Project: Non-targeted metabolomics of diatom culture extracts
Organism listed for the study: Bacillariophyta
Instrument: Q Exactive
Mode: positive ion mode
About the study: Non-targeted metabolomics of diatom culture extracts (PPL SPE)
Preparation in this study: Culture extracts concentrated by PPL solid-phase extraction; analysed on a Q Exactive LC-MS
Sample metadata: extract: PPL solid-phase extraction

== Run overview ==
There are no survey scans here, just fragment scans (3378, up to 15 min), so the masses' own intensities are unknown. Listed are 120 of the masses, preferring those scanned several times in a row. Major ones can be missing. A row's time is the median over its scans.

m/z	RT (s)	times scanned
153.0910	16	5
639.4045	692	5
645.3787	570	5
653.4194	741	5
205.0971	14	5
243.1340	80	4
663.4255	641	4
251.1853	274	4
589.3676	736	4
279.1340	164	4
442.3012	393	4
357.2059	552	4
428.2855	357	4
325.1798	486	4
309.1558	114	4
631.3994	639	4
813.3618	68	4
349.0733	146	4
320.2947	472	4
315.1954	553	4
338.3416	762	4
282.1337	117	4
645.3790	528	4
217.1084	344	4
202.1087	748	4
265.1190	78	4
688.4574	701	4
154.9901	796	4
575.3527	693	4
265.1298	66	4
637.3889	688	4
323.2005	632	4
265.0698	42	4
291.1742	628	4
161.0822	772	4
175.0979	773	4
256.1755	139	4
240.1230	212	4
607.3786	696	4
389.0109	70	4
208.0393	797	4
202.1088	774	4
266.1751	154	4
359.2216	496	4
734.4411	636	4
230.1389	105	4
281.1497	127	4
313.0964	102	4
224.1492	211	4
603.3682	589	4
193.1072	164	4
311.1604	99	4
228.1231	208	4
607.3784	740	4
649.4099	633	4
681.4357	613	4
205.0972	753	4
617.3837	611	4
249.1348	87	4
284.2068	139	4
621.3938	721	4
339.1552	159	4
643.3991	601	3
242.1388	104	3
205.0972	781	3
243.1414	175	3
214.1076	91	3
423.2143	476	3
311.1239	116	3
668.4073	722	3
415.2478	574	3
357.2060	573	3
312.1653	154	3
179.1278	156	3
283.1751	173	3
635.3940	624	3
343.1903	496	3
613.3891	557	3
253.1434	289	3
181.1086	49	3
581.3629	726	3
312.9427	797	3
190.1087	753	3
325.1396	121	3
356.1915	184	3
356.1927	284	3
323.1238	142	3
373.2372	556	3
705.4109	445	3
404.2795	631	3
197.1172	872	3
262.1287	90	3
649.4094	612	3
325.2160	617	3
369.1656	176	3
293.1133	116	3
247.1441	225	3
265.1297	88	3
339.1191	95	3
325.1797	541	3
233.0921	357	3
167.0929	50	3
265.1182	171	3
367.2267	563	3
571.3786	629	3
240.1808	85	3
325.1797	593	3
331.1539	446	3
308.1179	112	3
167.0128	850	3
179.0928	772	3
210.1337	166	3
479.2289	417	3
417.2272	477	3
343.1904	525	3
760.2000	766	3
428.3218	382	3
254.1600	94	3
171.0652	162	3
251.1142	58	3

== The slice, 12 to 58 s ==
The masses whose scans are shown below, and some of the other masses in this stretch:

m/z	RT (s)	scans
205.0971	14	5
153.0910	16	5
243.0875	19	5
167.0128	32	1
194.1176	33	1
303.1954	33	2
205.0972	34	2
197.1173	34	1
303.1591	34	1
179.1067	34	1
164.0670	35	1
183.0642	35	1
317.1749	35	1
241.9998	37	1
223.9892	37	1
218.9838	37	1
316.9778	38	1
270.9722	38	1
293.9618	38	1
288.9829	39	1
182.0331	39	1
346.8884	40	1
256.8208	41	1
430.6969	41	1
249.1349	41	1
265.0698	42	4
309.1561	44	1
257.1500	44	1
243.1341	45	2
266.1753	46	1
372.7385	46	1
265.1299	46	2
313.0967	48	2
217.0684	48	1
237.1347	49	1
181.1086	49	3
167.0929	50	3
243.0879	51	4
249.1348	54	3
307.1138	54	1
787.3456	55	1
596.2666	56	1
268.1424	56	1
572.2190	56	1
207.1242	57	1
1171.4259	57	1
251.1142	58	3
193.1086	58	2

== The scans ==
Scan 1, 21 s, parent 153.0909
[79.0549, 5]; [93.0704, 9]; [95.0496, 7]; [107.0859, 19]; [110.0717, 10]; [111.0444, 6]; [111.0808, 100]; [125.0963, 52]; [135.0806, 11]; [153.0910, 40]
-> Ion formula C9H13O2+; adduct and structure open. Confidence 1.00.
Annotated peaks:
- 79.0549 C6H7+ loss of C3H6O2
- 93.0704 C7H9+ loss of C2H4O2
- 95.0496 C6H7O+ loss of C3H6O
- 107.0859 C8H11+ loss of CH2O2
- 111.0444 C6H7O2+ loss of C3H6
- 111.0808 C7H11O+ loss of C2H2O
- 125.0963 C8H13O+ loss of CO
- 153.0910 precursor

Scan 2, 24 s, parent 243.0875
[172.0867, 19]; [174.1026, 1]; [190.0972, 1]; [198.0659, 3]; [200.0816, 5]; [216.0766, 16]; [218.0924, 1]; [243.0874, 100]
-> Putatively lumichrome (C12H10N4O2, [M+H]+): Cc1cc2nc3nc(O)nc(O)c3nc2cc1C Isomers are not excluded. Compound class: Pteridines and derivatives.
Annotated peaks:
- 172.0867 C10H10N3+ loss of C2HNO2
- 198.0659 C11H8N3O+ loss of CH3NO
- 200.0816 C11H10N3O+ loss of HNCO
- 216.0766 C11H10N3O2+ loss of HCN
- 243.0874 precursor

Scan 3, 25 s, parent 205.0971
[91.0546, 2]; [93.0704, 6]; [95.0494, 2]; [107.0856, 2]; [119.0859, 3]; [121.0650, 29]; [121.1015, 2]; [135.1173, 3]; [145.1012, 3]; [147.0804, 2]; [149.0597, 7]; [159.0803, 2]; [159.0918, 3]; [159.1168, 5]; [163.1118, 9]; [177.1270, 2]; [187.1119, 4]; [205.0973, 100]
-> Ion formula C11H13N2O2+; adduct and structure open. Confidence 1.00.
Annotated peaks:
- 91.0546 C7H7+
- 93.0704 C7H9+
- 95.0494 C6H7O+
- 107.0856 C8H11+ loss of C3H2N2O2
- 119.0859 C9H11+ loss of C2H2N2O2
- 121.0650 C8H9O+ loss of C3H4N2O
- 147.0804 C10H11O+ loss of CH2N2O
- 149.0597 C9H9O2+ loss of C2H4N2
- 159.0918 C10H11N2+ loss of CH2O2
- 205.0973 precursor

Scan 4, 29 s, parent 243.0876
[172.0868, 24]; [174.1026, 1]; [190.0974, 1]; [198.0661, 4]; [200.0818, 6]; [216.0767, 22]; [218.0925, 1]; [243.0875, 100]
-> Putatively lumichrome (C12H10N4O2, [M+H]+): Cc1cc2nc3nc(O)nc(O)c3nc2cc1C. (Pteridines and derivatives).
Annotated peaks:
- 172.0868 C10H10N3+ loss of C2HNO2
- 198.0661 C11H8N3O+ loss of CH3NO
- 200.0818 C11H10N3O+ loss of HNCO
- 216.0767 C11H10N3O2+ loss of HCN
- 243.0875 precursor

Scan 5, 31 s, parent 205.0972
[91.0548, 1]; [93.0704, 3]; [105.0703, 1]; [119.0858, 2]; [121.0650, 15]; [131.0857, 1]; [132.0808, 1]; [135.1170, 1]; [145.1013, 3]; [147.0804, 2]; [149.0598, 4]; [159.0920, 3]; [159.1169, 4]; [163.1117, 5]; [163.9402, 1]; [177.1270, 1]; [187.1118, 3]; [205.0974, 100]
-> Ion formula C11H13N2O2+; adduct and structure open. Confidence 1.00.
Annotated peaks:
- 91.0548 C7H7+
- 93.0704 C7H9+
- 105.0703 C8H9+
- 119.0858 C9H11+ loss of C2H2N2O2
- 121.0650 C8H9O+ loss of C3H4N2O
- 131.0857 C10H11+ loss of CH2N2O2
- 132.0808 C9H10N+ loss of C2H3NO2
- 147.0804 C10H11O+ loss of CH2N2O
- 149.0598 C9H9O2+ loss of C2H4N2
- 159.0920 C10H11N2+ loss of CH2O2
- 205.0974 precursor

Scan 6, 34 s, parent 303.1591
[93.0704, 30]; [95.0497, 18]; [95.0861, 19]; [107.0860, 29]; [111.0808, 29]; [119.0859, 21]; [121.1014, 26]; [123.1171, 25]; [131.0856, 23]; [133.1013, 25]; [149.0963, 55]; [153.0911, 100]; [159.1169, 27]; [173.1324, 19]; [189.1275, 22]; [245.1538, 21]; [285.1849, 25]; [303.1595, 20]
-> Best ion formula, uncertain: C18H23O4+. This spectrum alone may not be enough to confirm it. Confidence 0.67.
Annotated peaks:
- 93.0704 C7H9+
- 95.0497 C6H7O+
- 95.0861 C7H11+
- 107.0860 C8H11+
- 111.0808 C7H11O+
- 119.0859 C9H11+
- 123.1171 C9H15+
- 131.0856 C10H11+
- 153.0911 C9H13O2+
- 159.1169 C12H15+
- 173.1324 C13H17+
- 189.1275 C13H17O+
- 245.1538 C16H21O2+ loss of C2H2O2
- 303.1595 precursor

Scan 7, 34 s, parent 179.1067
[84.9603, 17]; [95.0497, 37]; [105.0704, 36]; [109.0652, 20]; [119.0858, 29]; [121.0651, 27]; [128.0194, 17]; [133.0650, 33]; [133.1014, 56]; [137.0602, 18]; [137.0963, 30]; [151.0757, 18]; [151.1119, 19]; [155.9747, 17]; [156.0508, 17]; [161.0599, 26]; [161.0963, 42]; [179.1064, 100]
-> Ion C11H15O2+, likely [M+H]+ of C11H14O2; structure open. Confidence 0.74.
Annotated peaks:
- 95.0497 C6H7O+ loss of C5H8O
- 105.0704 C8H9+ loss of C3H6O2
- 109.0652 C7H9O+ loss of C4H6O
- 119.0858 C9H11+ loss of C2H4O2
- 121.0651 C8H9O+ loss of C3H6O
- 133.0650 C9H9O+ loss of C2H6O
- 137.0602 C8H9O2+ loss of C3H6
- 137.0963 C9H13O+ loss of C2H2O
- 151.0757 C9H11O2+ loss of C2H4
- 151.1119 C10H15O+ loss of CO
- 161.0963 C11H13O+ loss of H2O
- 179.1064 precursor
Ranked candidates:
- Loliolide, CC1(C)CC(O)CC2(C)OC(=O)C=C12 as [M+H-H2O]+ 0.19
- 4a,7-dimethyl-6,8a-dihydro-5H-chromen-2-one, CC1=CC2OC(=O)C=CC2(C)CC1 as [M+H]+ 0.04
- other 0.77

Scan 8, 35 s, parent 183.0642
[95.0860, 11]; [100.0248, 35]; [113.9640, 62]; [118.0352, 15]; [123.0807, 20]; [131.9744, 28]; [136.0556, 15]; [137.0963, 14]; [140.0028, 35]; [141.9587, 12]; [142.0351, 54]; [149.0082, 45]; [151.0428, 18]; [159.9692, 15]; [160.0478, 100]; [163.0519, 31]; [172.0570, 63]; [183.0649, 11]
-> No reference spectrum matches. No formula scored well. By mass alone: 95.0860 C7H11+.

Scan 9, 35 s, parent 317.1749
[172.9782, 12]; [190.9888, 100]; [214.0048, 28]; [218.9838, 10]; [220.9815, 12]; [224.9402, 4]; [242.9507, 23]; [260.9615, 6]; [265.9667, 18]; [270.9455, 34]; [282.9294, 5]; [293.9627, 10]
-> Ion formula C19H25O4+; adduct and structure open. This scan alone may not settle the call. Some main peaks are unassigned, so the spectrum may be mixed.

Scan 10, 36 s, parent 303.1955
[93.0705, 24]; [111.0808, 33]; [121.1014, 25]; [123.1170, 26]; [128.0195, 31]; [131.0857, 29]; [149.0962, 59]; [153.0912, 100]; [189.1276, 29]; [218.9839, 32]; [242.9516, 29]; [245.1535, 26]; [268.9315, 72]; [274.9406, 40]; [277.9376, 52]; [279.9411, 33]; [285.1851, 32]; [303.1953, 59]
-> Ion formula C19H27O3+; adduct and structure open. Confidence 1.00.
Annotated peaks:
- 93.0705 C7H9+
- 111.0808 C7H11O+
- 123.1170 C9H15+
- 131.0857 C10H11+
- 153.0912 C9H13O2+
- 189.1276 C13H17O+
- 245.1535 C16H21O2+ loss of C3H6O
- 285.1851 C19H25O2+ loss of H2O
- 303.1953 precursor

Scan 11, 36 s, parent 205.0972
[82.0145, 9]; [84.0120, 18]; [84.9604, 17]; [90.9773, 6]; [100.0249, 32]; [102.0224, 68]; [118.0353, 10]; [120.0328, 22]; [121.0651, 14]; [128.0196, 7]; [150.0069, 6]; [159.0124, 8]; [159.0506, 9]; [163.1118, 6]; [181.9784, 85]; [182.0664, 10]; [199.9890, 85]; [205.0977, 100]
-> Ion C11H13N2O2+, likely [M+H]+ of C11H12N2O2; structure open. Some main peaks are unassigned, so the spectrum may be mixed.

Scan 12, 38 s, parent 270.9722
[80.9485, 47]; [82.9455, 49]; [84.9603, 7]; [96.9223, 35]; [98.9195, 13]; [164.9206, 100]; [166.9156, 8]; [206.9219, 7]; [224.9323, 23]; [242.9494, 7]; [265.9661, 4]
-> Likely inorganic or metal-containing ion. Confidence 0.80.

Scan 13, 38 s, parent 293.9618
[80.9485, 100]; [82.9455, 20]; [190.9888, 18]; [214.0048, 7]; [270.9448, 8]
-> Likely inorganic or metal-containing ion. Confidence 0.80.

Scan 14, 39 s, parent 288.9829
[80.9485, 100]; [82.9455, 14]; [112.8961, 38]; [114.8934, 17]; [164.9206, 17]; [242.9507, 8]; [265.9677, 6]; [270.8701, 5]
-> Likely inorganic or metal-containing ion. Confidence 0.80.

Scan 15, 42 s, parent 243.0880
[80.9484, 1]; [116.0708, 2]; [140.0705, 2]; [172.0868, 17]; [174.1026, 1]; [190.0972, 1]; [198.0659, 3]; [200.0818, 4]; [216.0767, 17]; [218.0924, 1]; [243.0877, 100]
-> Neutral formula C12H10N4O2 ([M+H]+); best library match lumichrome, SMILES Cc1cc2nc3nc(O)nc(O)c3nc2cc1C. Class: Organoheterocyclic compounds > Pteridines and derivatives.
Annotated peaks:
- 172.0868 C10H10N3+ loss of C2HNO2
- 198.0659 C11H8N3O+ loss of CH3NO
- 200.0818 C11H10N3O+ loss of HNCO
- 216.0767 C11H10N3O2+ loss of HCN
- 243.0877 precursor

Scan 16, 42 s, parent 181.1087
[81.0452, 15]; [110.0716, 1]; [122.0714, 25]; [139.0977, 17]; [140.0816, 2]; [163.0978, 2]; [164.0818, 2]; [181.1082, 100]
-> Ion formula C8H13N4O+; adduct and structure open. Confidence 1.00. Class: Diazines.
Annotated peaks:
- 81.0452 C4H5N2+
- 110.0716 C5H8N3+ loss of C3H5NO
- 122.0714 C6H8N3+ loss of C2H5NO
- 139.0977 C6H11N4+ loss of C2H2O
- 140.0816 C6H10N3O+ loss of C2H3N
- 163.0978 C8H11N4+ loss of H2O
- 164.0818 C8H10N3O+ loss of NH3
- 181.1082 precursor

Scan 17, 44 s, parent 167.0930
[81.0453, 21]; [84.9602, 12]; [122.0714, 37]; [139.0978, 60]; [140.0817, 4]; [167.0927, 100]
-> Ion formula C7H11N4O+; adduct and structure open. Confidence 1.00.
Annotated peaks:
- 81.0453 C4H5N2+ loss of C3H6N2O
- 122.0714 C6H8N3+ loss of CH3NO
- 139.0978 C6H11N4+ loss of CO
- 140.0817 C6H10N3O+ loss of HCN
- 167.0927 precursor

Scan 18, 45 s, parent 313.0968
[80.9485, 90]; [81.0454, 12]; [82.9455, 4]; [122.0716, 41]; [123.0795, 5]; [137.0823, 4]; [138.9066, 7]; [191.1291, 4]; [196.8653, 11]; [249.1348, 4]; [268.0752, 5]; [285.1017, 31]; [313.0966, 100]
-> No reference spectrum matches. No formula scored well. Neutral losses: CO to 285.1017. By mass alone: 122.0716 C6H8N3+.

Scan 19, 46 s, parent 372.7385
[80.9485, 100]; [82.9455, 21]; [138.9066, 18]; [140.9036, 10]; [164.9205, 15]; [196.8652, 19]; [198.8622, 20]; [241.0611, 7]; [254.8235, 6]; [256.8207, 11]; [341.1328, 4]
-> Likely inorganic or metal-containing ion. Confidence 0.80.

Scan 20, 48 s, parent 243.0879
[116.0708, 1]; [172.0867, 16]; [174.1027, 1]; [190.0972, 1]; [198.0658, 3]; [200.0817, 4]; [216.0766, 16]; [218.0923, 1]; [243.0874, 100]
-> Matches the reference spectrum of lumichrome. Formula C12H10N4O2, ion [M+H]+, structure Cc1cc2nc3c(O)nc(O)nc3nc2cc1C. Belongs to Pteridines and derivatives.
Annotated peaks:
- 172.0867 C10H10N3+ loss of C2HNO2
- 198.0658 C11H8N3O+ loss of CH3NO
- 200.0817 C11H10N3O+ loss of HNCO
- 216.0766 C11H10N3O2+ loss of HCN
- 243.0874 precursor

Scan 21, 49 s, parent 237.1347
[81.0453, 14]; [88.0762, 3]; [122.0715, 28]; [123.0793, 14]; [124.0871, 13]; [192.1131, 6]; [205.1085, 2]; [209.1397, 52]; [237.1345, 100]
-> Ion formula C11H17N4O2+; adduct and structure open. Confidence 0.96. Class: Diazines.
Annotated peaks:
- 81.0453 C4H5N2+
- 88.0762 C4H10NO+
- 122.0715 C6H8N3+
- 124.0871 C6H10N3+
- 192.1131 C10H14N3O+ loss of CH3NO
- 205.1085 C10H13N4O+ loss of CH4O
- 209.1397 C10H17N4O+ loss of CO
- 237.1345 precursor

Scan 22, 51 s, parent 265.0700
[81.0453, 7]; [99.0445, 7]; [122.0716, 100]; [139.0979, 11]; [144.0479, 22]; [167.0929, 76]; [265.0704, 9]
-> Ion formula C12H10N4NaO2+; adduct and structure open. This ion alone may not settle the call.

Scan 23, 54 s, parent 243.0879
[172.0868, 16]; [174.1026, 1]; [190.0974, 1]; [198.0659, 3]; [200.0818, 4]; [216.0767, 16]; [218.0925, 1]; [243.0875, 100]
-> Level 2: lumichrome | C12H10N4O2 | [M+H]+ | Cc1cc2nc3nc(O)nc(O)c3nc2cc1C. Class: Organoheterocyclic compounds > Pteridines and derivatives.
Annotated peaks:
- 172.0868 C10H10N3+ loss of C2HNO2
- 198.0659 C11H8N3O+ loss of CH3NO
- 200.0818 C11H10N3O+ loss of HNCO
- 216.0767 C11H10N3O2+ loss of HCN
- 243.0875 precursor

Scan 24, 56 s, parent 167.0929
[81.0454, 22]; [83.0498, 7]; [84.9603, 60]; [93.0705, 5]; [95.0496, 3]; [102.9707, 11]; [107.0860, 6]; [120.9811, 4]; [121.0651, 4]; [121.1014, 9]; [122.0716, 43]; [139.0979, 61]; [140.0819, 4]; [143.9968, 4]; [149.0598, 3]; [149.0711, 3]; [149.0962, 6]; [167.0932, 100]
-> Ion formula C7H11N4O+; adduct and structure open. Possibly formed in the source. Confidence 0.97.
Annotated peaks:
- 81.0454 C4H5N2+ loss of C3H6N2O
- 122.0716 C6H8N3+ loss of CH3NO
- 139.0979 C6H11N4+ loss of CO
- 140.0819 C6H10N3O+ loss of HCN
- 167.0932 precursor

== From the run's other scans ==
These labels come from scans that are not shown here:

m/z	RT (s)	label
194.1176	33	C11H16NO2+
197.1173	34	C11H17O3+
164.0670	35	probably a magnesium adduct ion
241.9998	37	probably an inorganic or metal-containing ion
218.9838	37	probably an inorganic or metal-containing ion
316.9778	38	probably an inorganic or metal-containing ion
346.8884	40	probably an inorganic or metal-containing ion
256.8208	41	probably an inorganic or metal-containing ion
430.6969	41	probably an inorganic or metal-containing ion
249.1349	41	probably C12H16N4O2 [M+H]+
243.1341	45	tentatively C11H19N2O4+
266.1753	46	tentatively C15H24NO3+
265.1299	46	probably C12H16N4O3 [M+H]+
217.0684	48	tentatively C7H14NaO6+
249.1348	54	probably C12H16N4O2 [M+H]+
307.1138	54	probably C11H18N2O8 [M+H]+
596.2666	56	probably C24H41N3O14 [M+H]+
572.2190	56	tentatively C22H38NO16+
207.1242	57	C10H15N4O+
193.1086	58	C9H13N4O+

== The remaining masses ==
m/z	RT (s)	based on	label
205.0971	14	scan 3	C11H13N2O2+
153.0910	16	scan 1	C9H13O2+
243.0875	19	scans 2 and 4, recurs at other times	putatively lumichrome, C12H10N4O2 [M+H]+ (perhaps background, or a peak's tail)
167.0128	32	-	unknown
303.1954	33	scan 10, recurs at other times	C19H27O3+ (perhaps background, or a peak's tail)
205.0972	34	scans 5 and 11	probably C11H12N2O2 [M+H]+ (the spectrum may be mixed)
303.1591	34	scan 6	tentatively C18H23O4+
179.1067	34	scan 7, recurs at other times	probably C11H14O2 [M+H]+ (perhaps background, or a peak's tail)
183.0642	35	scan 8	unknown
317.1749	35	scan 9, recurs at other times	probably C19H25O4+ (the spectrum may be mixed) (perhaps background, or a peak's tail)
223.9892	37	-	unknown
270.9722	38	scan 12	probably an inorganic or metal-containing ion
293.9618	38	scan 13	probably an inorganic or metal-containing ion
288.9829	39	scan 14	probably an inorganic or metal-containing ion
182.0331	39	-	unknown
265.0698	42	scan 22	probably C12H10N4NaO2+
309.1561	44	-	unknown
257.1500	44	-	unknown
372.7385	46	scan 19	probably an inorganic or metal-containing ion
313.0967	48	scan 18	unknown
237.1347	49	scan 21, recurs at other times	C11H17N4O2+ (perhaps background, or a peak's tail)
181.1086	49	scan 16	C8H13N4O+
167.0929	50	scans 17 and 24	C7H11N4O+
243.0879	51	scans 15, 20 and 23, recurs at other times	putatively lumichrome, C12H10N4O2 [M+H]+ (perhaps background, or a peak's tail)
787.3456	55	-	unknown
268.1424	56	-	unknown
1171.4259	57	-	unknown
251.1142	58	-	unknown